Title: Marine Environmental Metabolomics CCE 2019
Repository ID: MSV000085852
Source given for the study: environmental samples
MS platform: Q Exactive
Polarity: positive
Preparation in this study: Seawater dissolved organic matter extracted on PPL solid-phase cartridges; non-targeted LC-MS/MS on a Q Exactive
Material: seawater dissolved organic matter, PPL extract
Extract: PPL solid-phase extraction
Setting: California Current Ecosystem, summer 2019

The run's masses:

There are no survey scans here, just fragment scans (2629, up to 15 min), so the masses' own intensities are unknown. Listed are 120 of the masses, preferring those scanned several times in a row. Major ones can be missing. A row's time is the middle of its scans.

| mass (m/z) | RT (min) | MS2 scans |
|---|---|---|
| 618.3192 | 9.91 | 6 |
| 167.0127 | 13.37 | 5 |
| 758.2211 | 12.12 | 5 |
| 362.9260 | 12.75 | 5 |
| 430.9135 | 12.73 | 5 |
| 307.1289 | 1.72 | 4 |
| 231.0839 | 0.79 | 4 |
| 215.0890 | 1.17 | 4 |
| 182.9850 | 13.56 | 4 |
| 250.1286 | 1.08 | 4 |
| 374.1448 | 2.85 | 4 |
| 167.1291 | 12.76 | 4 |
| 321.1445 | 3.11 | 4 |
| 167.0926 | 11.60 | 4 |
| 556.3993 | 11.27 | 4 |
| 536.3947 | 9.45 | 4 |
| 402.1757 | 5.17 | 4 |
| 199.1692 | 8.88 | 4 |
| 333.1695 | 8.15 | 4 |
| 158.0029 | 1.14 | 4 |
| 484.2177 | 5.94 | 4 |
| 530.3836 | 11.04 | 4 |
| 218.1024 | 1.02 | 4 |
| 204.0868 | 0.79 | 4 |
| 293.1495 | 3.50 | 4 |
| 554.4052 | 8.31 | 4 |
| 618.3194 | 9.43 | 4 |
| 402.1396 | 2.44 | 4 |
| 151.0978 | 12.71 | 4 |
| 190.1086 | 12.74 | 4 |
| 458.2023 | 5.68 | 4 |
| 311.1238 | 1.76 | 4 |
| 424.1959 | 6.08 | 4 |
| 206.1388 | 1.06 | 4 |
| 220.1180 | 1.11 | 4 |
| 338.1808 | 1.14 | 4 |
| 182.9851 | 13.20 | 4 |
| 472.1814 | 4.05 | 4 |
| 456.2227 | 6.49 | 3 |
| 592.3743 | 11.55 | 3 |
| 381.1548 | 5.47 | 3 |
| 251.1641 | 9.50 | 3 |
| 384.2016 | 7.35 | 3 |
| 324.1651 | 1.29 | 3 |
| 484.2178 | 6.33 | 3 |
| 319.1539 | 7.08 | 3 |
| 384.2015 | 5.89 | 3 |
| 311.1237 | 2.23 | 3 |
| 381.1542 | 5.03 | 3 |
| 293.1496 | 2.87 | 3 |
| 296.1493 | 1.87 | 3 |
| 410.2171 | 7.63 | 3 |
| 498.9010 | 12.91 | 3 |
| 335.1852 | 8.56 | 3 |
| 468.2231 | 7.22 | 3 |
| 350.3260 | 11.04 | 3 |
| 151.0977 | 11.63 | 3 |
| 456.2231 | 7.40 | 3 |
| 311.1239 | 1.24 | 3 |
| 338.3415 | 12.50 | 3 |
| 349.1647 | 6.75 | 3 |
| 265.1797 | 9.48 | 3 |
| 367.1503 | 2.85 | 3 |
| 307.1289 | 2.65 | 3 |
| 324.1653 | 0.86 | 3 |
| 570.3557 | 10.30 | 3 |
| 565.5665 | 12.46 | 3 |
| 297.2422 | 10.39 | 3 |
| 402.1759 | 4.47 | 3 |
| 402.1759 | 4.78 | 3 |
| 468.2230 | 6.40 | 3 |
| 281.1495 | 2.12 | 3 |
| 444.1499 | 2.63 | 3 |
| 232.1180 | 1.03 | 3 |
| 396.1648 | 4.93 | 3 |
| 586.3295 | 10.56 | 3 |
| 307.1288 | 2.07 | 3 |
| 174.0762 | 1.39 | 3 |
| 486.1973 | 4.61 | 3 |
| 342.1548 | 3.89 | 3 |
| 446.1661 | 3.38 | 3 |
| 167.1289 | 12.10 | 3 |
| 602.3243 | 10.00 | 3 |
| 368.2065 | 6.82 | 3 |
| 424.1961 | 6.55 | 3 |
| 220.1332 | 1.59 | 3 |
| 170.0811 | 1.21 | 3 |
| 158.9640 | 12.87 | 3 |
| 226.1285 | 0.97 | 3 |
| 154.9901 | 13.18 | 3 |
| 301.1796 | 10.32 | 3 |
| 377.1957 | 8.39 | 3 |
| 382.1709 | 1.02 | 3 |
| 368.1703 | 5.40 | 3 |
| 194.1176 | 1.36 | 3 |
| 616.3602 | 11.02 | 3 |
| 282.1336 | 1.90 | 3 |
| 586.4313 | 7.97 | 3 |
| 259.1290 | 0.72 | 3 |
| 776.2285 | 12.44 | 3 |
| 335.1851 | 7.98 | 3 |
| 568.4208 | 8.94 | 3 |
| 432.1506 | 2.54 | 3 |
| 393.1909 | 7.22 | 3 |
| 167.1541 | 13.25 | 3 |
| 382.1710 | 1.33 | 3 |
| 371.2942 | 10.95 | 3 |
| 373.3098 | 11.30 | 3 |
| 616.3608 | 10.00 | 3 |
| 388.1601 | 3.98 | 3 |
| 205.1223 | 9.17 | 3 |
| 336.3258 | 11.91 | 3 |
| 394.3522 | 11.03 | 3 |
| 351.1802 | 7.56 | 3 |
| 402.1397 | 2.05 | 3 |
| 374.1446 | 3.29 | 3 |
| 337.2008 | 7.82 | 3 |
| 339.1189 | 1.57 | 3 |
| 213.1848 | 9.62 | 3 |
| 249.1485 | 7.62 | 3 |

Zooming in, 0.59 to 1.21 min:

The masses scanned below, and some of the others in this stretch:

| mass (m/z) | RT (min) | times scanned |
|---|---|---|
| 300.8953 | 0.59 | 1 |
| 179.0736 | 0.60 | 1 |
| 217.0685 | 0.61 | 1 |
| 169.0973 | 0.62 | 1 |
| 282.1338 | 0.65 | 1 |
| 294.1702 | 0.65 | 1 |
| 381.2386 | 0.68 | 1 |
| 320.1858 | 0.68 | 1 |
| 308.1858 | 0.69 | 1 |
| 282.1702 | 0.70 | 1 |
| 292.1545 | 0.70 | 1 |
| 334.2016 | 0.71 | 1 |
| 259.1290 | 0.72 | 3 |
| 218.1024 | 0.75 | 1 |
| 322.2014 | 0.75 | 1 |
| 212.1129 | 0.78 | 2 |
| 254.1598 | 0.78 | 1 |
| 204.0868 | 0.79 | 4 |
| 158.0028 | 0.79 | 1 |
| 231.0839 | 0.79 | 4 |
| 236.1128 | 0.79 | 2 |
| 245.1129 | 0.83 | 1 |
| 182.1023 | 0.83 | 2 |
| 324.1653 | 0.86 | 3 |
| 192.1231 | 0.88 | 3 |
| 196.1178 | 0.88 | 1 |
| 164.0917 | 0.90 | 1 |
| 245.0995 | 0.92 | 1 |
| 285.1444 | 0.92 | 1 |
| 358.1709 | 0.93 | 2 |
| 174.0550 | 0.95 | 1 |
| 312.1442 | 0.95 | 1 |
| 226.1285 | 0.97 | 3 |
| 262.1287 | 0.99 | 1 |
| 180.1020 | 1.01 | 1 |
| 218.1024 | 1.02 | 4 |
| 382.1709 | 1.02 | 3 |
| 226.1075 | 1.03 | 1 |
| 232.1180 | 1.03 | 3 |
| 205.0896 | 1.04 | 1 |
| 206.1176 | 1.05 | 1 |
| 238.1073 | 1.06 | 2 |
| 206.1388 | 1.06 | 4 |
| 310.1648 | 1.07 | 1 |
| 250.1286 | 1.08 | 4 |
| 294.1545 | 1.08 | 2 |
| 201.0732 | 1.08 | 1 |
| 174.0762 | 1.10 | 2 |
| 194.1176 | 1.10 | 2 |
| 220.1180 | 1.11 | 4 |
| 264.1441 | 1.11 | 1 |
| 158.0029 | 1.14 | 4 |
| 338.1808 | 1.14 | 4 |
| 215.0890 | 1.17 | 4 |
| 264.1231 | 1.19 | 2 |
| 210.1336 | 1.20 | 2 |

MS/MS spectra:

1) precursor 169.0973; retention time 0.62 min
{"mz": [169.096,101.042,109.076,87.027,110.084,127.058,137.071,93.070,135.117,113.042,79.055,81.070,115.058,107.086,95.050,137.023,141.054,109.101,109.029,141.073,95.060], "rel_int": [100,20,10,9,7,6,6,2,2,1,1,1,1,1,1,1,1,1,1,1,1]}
Losses from the precursor: CH4O to 137.071, C2H4O2 to 109.076. Small ions: 109.076 C6H9N2+, 93.070 C7H9+, 81.070 C6H9+, 79.055 C6H7+. No confident formula. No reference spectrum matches.

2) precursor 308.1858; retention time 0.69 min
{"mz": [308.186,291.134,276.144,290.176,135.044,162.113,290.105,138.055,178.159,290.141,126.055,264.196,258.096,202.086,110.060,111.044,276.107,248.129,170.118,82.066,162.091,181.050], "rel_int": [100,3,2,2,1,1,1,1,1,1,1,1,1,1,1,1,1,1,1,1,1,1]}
Likely formula C17H25NO4 ([M+H]+, ion C17H26NO4+). This scan alone may not settle the call.
Fragment ions:
82.066 C5H8N+
110.060 C6H8NO+
111.044 C6H7O2+
126.055 C6H8NO2+
135.044 C8H7O2+
138.055 C7H8NO2+
162.091 C10H12NO+
162.113 C7H16NO3+
170.118 C9H16NO2+
178.159 C12H20N+
181.050 C9H9O4+
248.129 C14H18NO3+ loss of C3H8O
264.196 C16H26NO2+ loss of CO2
290.176 C17H24NO3+ loss of H2O
308.186 C17H26NO4+ (precursor)

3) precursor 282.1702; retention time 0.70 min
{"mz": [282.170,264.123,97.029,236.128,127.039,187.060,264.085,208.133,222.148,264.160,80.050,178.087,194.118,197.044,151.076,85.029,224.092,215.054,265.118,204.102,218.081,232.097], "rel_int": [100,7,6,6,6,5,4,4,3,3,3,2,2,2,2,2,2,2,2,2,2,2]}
Likely formula C15H23NO4 ([M+H]+, ion C15H24NO4+).
Fragment ions:
80.050 C5H6N+
85.029 C4H5O2+
97.029 C5H5O2+
127.039 C6H7O3+
151.076 C9H11O2+
178.087 C10H12NO2+
194.118 C11H16NO2+ loss of C4H8O2
204.102 C12H14NO2+
208.133 C12H18NO2+ loss of C3H6O2
224.092 C11H14NO4+ loss of C4H10
264.160 C15H22NO3+ loss of H2O
282.170 C15H24NO4+ (precursor)

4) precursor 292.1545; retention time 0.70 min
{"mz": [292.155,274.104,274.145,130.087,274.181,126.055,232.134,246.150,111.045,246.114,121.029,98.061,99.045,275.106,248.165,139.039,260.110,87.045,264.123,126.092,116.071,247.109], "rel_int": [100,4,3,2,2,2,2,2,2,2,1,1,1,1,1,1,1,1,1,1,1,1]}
Likely formula C16H21NO4 ([M+H]+, ion C16H22NO4+).
Fragment ions:
87.045 C4H7O2+
98.061 C5H8NO+
99.045 C5H7O2+
111.045 C6H7O2+
116.071 C5H10NO2+
121.029 C7H5O2+
126.055 C6H8NO2+
126.092 C7H12NO+
130.087 C6H12NO2+
139.039 C7H7O3+
232.134 C14H18NO2+ loss of C2H4O2
246.114 C14H16NO3+ loss of C2H6O
246.150 C15H20NO2+ loss of CH2O2
248.165 C15H22NO2+ loss of CO2
274.145 C16H20NO3+ loss of H2O
292.155 C16H22NO4+ (precursor)

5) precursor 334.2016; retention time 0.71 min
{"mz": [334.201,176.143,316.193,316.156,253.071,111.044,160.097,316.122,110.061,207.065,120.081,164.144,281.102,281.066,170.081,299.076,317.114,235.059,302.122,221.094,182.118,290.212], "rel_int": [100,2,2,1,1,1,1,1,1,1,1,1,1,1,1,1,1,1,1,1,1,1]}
Ion formula probably C19H28NO4+.
Fragment ions:
110.061 C6H8NO+
111.044 C6H7O2+
120.081 C8H10N+
160.097 C7H14NO3+
164.144 C11H18N+
170.081 C8H12NO3+
176.143 C12H18N+
182.118 C10H16NO2+
207.065 C11H11O4+
290.212 C18H28NO2+ loss of CO2
316.193 C19H26NO3+ loss of H2O
334.201 C19H28NO4+ (precursor)
Structure candidates for C19H27NO4 [M+H]+, most likely first:
CCOC(=O)N1CCC2(O)CCCCC2C1c1ccccc1OC: 0.04
Drotebanol, COc1ccc2c(c1OC)C13CCN(C)C(C2)C1(O)CCC(O)C3: 0.03
CCOC(=O)N1CCC2(O)CCCCC2C1c1ccc(OC)cc1: 0.03
not listed: 0.90

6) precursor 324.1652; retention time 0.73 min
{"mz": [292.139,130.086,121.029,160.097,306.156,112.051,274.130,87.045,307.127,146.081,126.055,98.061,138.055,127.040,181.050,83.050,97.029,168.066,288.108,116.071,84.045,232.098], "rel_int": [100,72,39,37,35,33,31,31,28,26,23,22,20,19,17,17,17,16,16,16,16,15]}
Likely formula C13H25NO8 ([M+H]+, ion C13H26NO8+).
Fragment ions:
83.050 C5H7O+
84.045 C4H6NO+
87.045 C4H7O2+
97.029 C5H5O2+
98.061 C5H8NO+
116.071 C5H10NO2+
121.029 C7H5O2+
126.055 C6H8NO2+
127.040 C6H7O3+
130.086 C6H12NO2+
138.055 C7H8NO2+
146.081 C6H12NO3+
160.097 C7H14NO3+
168.066 C8H10NO3+
274.130 C12H20NO6+
306.156 C13H24NO7+ loss of H2O

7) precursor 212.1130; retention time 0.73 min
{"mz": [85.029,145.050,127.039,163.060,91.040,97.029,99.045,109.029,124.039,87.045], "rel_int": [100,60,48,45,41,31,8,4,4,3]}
[M+NH4]+ of C7H14O6; a weak lead is Methyl beta-galactoside, COC1OC(CO)C(O)C(O)C1O or something close to it.
Fragment ions:
85.029 C4H5O2+
91.040 C3H7O3+
97.029 C5H5O2+
99.045 C5H7O2+
109.029 C6H5O2+
127.039 C6H7O3+
145.050 C6H9O4+
163.060 C6H11O5+

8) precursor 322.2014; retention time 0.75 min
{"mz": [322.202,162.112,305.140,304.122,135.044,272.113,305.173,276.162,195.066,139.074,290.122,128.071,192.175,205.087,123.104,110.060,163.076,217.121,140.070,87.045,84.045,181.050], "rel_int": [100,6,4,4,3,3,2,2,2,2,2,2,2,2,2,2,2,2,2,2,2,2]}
Ion formula probably C18H28NO4+.
Fragment ions:
84.045 C4H6NO+
87.045 C4H7O2+
110.060 C6H8NO+
128.071 C6H10NO2+
135.044 C8H7O2+
140.070 C7H10NO2+
162.112 C7H16NO3+
163.076 C10H11O2+
181.050 C9H9O4+
192.175 C13H22N+
195.066 C10H11O4+
205.087 C12H13O3+
322.202 C18H28NO4+ (precursor)

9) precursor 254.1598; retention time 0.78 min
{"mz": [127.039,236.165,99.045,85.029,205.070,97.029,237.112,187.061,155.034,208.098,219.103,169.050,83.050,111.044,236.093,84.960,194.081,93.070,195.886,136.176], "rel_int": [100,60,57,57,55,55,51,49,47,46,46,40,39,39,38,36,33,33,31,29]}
Ion formula probably C10H24NO6+. This spectrum alone may not be enough to confirm it.

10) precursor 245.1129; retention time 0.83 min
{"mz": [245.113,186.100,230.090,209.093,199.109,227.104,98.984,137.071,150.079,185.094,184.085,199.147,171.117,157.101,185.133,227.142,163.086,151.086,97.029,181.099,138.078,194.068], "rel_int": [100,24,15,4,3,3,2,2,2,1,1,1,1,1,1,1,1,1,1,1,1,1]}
Likely Palythine, COC1=C(NCC(=O)O)CC(O)(CO)CC1=N (C10H16N2O5, [M+H]+). Likely class: Carboxylic acids and derivatives.
Fragment ions:
137.071 C7H9N2O+
199.109 C9H15N2O3+ loss of CH2O2
209.093 C10H13N2O3+ loss of 2 H2O
227.104 C10H15N2O4+ loss of H2O
230.090 C9H14N2O5+•
245.113 C10H17N2O5+ (precursor)
Structure candidates for C10H16N2O5 [M+H]+, most likely first:
Palythine, COC1=C(NCC(=O)O)CC(O)(CO)CC1=N: 0.77
not listed: 0.23

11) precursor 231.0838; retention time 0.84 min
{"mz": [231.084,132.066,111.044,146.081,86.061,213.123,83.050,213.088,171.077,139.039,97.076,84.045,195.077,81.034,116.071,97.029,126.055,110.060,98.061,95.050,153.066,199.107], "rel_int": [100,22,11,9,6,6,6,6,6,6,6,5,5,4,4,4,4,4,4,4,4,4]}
Ion formula probably C8H16NaO6+.

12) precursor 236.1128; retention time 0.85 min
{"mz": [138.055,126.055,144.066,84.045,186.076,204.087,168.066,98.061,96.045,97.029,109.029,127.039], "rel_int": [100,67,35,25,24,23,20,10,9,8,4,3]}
Likely Methyl 2-acetamido-2-deoxy-glucopyranoside, COC1OC(CO)C(O)C(O)C1NC(C)=O or a close isomer (C9H17NO6, [M+H]+).
Fragment ions:
84.045 C4H6NO+
96.045 C5H6NO+
97.029 C5H5O2+
98.061 C5H8NO+
126.055 C6H8NO2+
138.055 C7H8NO2+
144.066 C6H10NO3+ loss of C3H8O3
168.066 C8H10NO3+
186.076 C8H12NO4+
204.087 C8H14NO5+ loss of CH4O

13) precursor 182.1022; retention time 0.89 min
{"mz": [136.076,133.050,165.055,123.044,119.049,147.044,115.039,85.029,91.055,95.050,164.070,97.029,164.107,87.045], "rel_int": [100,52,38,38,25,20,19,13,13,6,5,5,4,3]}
Likely formula C6H12O5 ([M+NH4]+, ion C6H16NO5+). Some main peaks are unassigned, so the spectrum may be mixed.

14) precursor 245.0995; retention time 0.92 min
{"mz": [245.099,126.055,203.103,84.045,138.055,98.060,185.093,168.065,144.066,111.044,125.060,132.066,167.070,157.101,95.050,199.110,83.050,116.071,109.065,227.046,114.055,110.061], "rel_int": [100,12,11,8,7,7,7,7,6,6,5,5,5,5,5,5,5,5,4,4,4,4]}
Ion formula probably C9H18NaO6+.

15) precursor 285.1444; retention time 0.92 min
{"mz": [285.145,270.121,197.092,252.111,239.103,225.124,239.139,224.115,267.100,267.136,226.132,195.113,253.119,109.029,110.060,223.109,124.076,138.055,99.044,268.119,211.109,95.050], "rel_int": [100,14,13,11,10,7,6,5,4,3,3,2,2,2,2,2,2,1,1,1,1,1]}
Composition C13H21N2O5+; not identified further.
Fragment ions:
95.050 C6H7O+
99.044 C5H7O2+
109.029 C6H5O2+
110.060 C6H8NO+
124.076 C7H10NO+
138.055 C7H8NO2+
195.113 C10H15N2O2+ loss of C3H6O3
197.092 C9H13N2O3+ loss of C4H8O2
211.109 C10H15N2O3+ loss of C3H6O2
223.109 C11H15N2O3+ loss of C2H6O2
224.115 C11H16N2O3+•
225.124 C11H17N2O3+ loss of C2H4O2
226.132 C11H18N2O3+•
239.103 C11H15N2O4+ loss of C2H6O
239.139 C12H19N2O3+ loss of CH2O2
252.111 C12H16N2O4+•
253.119 C12H17N2O4+ loss of CH4O
267.136 C13H19N2O4+ loss of H2O
268.119 C13H18NO5+ loss of NH3
285.145 C13H21N2O5+ (precursor)

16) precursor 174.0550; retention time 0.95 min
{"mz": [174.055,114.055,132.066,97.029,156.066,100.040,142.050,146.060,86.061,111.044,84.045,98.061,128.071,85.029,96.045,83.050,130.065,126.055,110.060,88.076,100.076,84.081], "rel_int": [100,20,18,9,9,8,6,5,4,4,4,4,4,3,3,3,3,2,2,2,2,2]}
Likely formula C10H7NO2 ([M+H]+, ion C10H8NO2+).

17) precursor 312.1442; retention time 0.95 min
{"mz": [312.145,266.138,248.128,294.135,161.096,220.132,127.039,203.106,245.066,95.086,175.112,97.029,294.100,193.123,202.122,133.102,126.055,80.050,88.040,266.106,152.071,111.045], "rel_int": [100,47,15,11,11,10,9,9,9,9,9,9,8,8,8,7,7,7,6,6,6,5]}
Composition C15H22NO6+; not identified further.

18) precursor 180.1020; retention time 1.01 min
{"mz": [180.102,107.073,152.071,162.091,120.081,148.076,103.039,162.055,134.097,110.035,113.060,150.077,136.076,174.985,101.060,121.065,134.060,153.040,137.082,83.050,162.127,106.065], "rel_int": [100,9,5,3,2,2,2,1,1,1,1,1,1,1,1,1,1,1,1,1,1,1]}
Likely formula C10H13NO2 ([M+H]+, ion C10H14NO2+).
Fragment ions:
83.050 C5H7O+ loss of C5H7NO
101.060 C5H9O2+ loss of C5H5N
106.065 C7H8N+ loss of C3H6O2
107.073 C7H9N+•
113.060 C6H9O2+ loss of C4H5N
120.081 C8H10N+ loss of C2H4O2
121.065 C8H9O+ loss of C2H5NO
134.060 C8H8NO+ loss of C2H6O
134.097 C9H12N+ loss of CH2O2
136.076 C8H10NO+ loss of C2H4O
148.076 C9H10NO+ loss of CH4O
152.071 C8H10NO2+ loss of C2H4
162.091 C10H12NO+ loss of H2O
180.102 C10H14NO2+ (precursor)

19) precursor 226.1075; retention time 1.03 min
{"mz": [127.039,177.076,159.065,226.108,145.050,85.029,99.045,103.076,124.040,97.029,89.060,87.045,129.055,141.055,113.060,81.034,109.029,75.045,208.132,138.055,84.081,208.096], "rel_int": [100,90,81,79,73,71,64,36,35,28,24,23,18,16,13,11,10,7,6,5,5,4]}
Small ions: 141.055 C7H9O3+, 138.055 C7H8NO2+, 129.055 C6H9O3+, 127.039 C6H7O3+, 124.040 C6H6NO2+, 113.060 C6H9O2+, 109.029 C6H5O2+, 103.076 C5H11O2+, 99.045 C5H7O2+, 97.029 C5H5O2+, 89.060 C4H9O2+, 87.045 C4H7O2+, 85.029 C4H5O2+, 84.081 C5H10N+, 81.034 C5H5O+, 75.045 C3H7O2+. No confident formula. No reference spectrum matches.

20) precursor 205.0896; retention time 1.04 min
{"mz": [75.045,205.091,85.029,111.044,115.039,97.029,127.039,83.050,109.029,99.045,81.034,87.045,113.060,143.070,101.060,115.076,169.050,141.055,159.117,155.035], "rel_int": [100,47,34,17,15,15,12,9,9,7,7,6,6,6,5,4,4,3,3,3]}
Tentative formulas, best first: C9H17O3S+ 0.88. Assuming C9H17O3S+: fragments: 143.070 C7H11O3+, 127.039 C6H7O3+, 115.076 C6H11O2+, 115.039 C5H7O3+, 113.060 C6H9O2+, 111.044 C6H7O2+, 109.029 C6H5O2+, 101.060 C5H9O2+, 99.045 C5H7O2+, 97.029 C5H5O2+, 87.045 C4H7O2+, 85.029 C4H5O2+, 83.050 C5H7O+, 81.034 C5H5O+, 75.045 C3H7O2+. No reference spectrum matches.

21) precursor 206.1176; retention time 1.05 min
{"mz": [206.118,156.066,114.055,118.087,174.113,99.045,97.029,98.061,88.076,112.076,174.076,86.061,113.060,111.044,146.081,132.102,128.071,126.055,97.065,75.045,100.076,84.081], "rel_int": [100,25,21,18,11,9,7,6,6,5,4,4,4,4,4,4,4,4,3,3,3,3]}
Ion formula probably C12H16NO2+.
Fragment ions:
75.045 C3H7O2+
84.081 C5H10N+
86.061 C4H8NO+
88.076 C4H10NO+
97.029 C5H5O2+
97.065 C6H9O+
98.061 C5H8NO+
99.045 C5H7O2+
100.076 C5H10NO+
111.044 C6H7O2+ loss of C6H9N
112.076 C6H10NO+ loss of C6H6O
113.060 C6H9O2+ loss of C6H7N
114.055 C5H8NO2+ loss of C7H8
118.087 C5H12NO2+ loss of C7H4
126.055 C6H8NO2+ loss of C6H8
128.071 C6H10NO2+ loss of C6H6
206.118 C12H16NO2+ (precursor)

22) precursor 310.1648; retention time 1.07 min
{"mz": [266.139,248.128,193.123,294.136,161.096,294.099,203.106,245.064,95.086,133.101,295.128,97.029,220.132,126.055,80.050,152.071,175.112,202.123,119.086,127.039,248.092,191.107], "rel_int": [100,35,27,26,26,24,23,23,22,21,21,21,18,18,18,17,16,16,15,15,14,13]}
Ion formula probably C16H24NO5+. This scan alone may not settle the call.
Fragment ions:
80.050 C5H6N+
95.086 C7H11+
97.029 C5H5O2+
119.086 C9H11+
126.055 C6H8NO2+
127.039 C6H7O3+
152.071 C8H10NO2+
161.096 C11H13O+
175.112 C12H15O+
191.107 C12H15O2+
193.123 C12H17O2+
202.123 C13H16NO+
203.106 C13H15O2+
248.092 C13H14NO4+
248.128 C14H18NO3+ loss of C2H6O2
266.139 C14H20NO4+ loss of C2H4O

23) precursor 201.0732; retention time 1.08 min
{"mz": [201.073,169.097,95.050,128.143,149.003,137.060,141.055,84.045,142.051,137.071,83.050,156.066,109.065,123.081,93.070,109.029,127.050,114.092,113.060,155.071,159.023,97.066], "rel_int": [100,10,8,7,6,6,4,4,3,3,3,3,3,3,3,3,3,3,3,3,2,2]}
Small ions: 156.066 C7H10NO3+, 137.071 C7H9N2O+, 127.050 C5H7N2O2+, 84.045 C4H6NO+. No confident formula. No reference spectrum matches.

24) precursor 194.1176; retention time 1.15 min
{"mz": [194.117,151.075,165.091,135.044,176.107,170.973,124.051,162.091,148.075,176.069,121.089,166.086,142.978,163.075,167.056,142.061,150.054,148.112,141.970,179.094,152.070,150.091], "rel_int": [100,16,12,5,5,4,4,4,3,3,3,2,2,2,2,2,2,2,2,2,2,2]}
Composition C11H16NO2+; not identified further. This scan alone may not settle the call.
Fragment ions:
135.044 C8H7O2+ loss of C3H9N
148.112 C10H14N+ loss of CH2O2
151.075 C9H11O2+ loss of C2H5N
152.070 C8H10NO2+ loss of C3H6
162.091 C10H12NO+ loss of CH4O
163.075 C10H11O2+ loss of CH5N
165.091 C10H13O2+ loss of CH3N
166.086 C9H12NO2+ loss of C2H4
179.094 C10H13NO2+•
194.117 C11H16NO2+ (precursor)

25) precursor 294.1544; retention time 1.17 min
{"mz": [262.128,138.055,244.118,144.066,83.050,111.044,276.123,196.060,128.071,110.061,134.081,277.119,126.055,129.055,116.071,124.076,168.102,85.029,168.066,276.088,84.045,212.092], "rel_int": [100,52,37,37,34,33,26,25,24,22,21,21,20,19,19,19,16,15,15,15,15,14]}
Likely formula C12H23NO7 ([M+H]+, ion C12H24NO7+).
Fragment ions:
83.050 C5H7O+
84.045 C4H6NO+
85.029 C4H5O2+
110.061 C6H8NO+
111.044 C6H7O2+
116.071 C5H10NO2+
124.076 C7H10NO+
126.055 C6H8NO2+
128.071 C6H10NO2+
129.055 C6H9O3+
134.081 C5H12NO3+
138.055 C7H8NO2+
144.066 C6H10NO3+
168.102 C9H14NO2+
196.060 C9H10NO4+
212.092 C10H14NO4+
244.118 C11H18NO5+

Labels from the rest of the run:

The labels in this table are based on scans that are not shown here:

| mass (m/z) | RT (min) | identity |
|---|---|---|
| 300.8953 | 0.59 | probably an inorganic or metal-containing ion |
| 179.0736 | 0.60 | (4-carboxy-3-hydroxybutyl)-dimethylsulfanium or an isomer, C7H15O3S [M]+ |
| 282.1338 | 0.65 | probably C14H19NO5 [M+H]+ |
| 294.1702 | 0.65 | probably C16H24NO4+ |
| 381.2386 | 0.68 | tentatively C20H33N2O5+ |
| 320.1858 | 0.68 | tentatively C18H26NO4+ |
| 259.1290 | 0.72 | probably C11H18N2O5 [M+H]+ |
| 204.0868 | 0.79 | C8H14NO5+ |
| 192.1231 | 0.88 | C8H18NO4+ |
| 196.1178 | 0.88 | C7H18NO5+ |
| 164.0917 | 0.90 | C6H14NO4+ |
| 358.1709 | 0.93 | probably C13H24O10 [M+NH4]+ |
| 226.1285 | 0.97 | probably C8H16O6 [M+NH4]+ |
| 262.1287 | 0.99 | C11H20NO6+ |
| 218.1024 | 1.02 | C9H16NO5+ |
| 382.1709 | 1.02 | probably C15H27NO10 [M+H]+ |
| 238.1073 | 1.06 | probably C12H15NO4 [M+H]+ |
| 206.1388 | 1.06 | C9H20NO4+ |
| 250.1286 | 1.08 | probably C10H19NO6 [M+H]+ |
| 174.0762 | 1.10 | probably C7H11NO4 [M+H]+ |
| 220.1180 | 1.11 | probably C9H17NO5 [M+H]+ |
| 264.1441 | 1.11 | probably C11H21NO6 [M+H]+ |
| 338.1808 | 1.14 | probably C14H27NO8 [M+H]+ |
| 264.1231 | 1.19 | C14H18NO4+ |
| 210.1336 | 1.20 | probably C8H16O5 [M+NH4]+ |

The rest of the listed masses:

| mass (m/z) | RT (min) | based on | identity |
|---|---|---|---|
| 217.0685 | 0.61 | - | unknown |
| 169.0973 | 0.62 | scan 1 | unknown |
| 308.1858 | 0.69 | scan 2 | probably C17H25NO4 [M+H]+ |
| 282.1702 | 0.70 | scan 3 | probably C15H23NO4 [M+H]+ |
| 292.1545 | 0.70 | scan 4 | probably C16H21NO4 [M+H]+ |
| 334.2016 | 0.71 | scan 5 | tentatively C19H28NO4+ |
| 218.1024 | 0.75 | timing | probably [M+H-H2O]+ of the molecule that gives 236.1128 (likely Methyl 2-acetamido-2-deoxy-glucopyranoside or an isomer) |
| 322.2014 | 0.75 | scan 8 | tentatively C18H28NO4+ |
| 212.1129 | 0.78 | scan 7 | tentatively Methyl beta-galactoside or an isomer, C7H14O6 [M+NH4]+ |
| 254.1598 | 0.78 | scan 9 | tentatively C10H24NO6+ |
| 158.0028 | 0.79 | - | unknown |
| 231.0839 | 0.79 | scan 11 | tentatively C8H16NaO6+ |
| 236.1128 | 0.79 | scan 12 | likely Methyl 2-acetamido-2-deoxy-glucopyranoside or an isomer, C9H17NO6 [M+H]+ |
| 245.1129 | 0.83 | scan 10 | likely Palythine, C10H16N2O5 [M+H]+ |
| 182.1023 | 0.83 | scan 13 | probably C6H12O5 [M+NH4]+ (the spectrum may be mixed) |
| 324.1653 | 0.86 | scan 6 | probably C13H25NO8 [M+H]+ |
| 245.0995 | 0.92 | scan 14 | tentatively C9H18NaO6+ |
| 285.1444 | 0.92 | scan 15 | C13H21N2O5+ |
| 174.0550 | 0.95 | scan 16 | probably C10H7NO2 [M+H]+ |
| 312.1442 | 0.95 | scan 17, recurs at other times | probably C15H22NO6+ (perhaps background, or a peak's tail) |
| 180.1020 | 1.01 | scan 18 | probably C10H13NO2 [M+H]+ |
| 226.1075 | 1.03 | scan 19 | unknown |
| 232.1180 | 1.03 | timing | probably [M+H-H2O]+ of the molecule that gives 250.1286 (C10H19NO6) |
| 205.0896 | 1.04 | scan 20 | unknown |
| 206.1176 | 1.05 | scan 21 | tentatively C12H16NO2+ |
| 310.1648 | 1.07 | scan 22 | tentatively C16H24NO5+ |
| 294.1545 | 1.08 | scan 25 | probably C12H23NO7 [M+H]+ |
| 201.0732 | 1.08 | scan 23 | unknown |
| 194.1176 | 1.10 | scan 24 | probably C11H16NO2+ |
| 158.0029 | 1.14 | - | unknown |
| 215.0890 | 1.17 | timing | probably [M+Na]+ of the molecule that gives 210.1336 (C8H16O5) |

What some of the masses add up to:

- At 0.79 min, 2 masses probably come from one molecule, likely Methyl 2-acetamido-2-deoxy-glucopyranoside or an isomer (C9H17NO6): 236.1128 [M+H]+ and 218.1024 [M+H-H2O]+.
- At 1.08 min, 2 masses probably come from one molecule, C10H19NO6: 250.1286 [M+H]+ and 232.1180 [M+H-H2O]+.
- At 1.20 min, 2 masses probably come from one molecule, C8H16O5: 210.1336 [M+NH4]+ and 215.0890 [M+Na]+.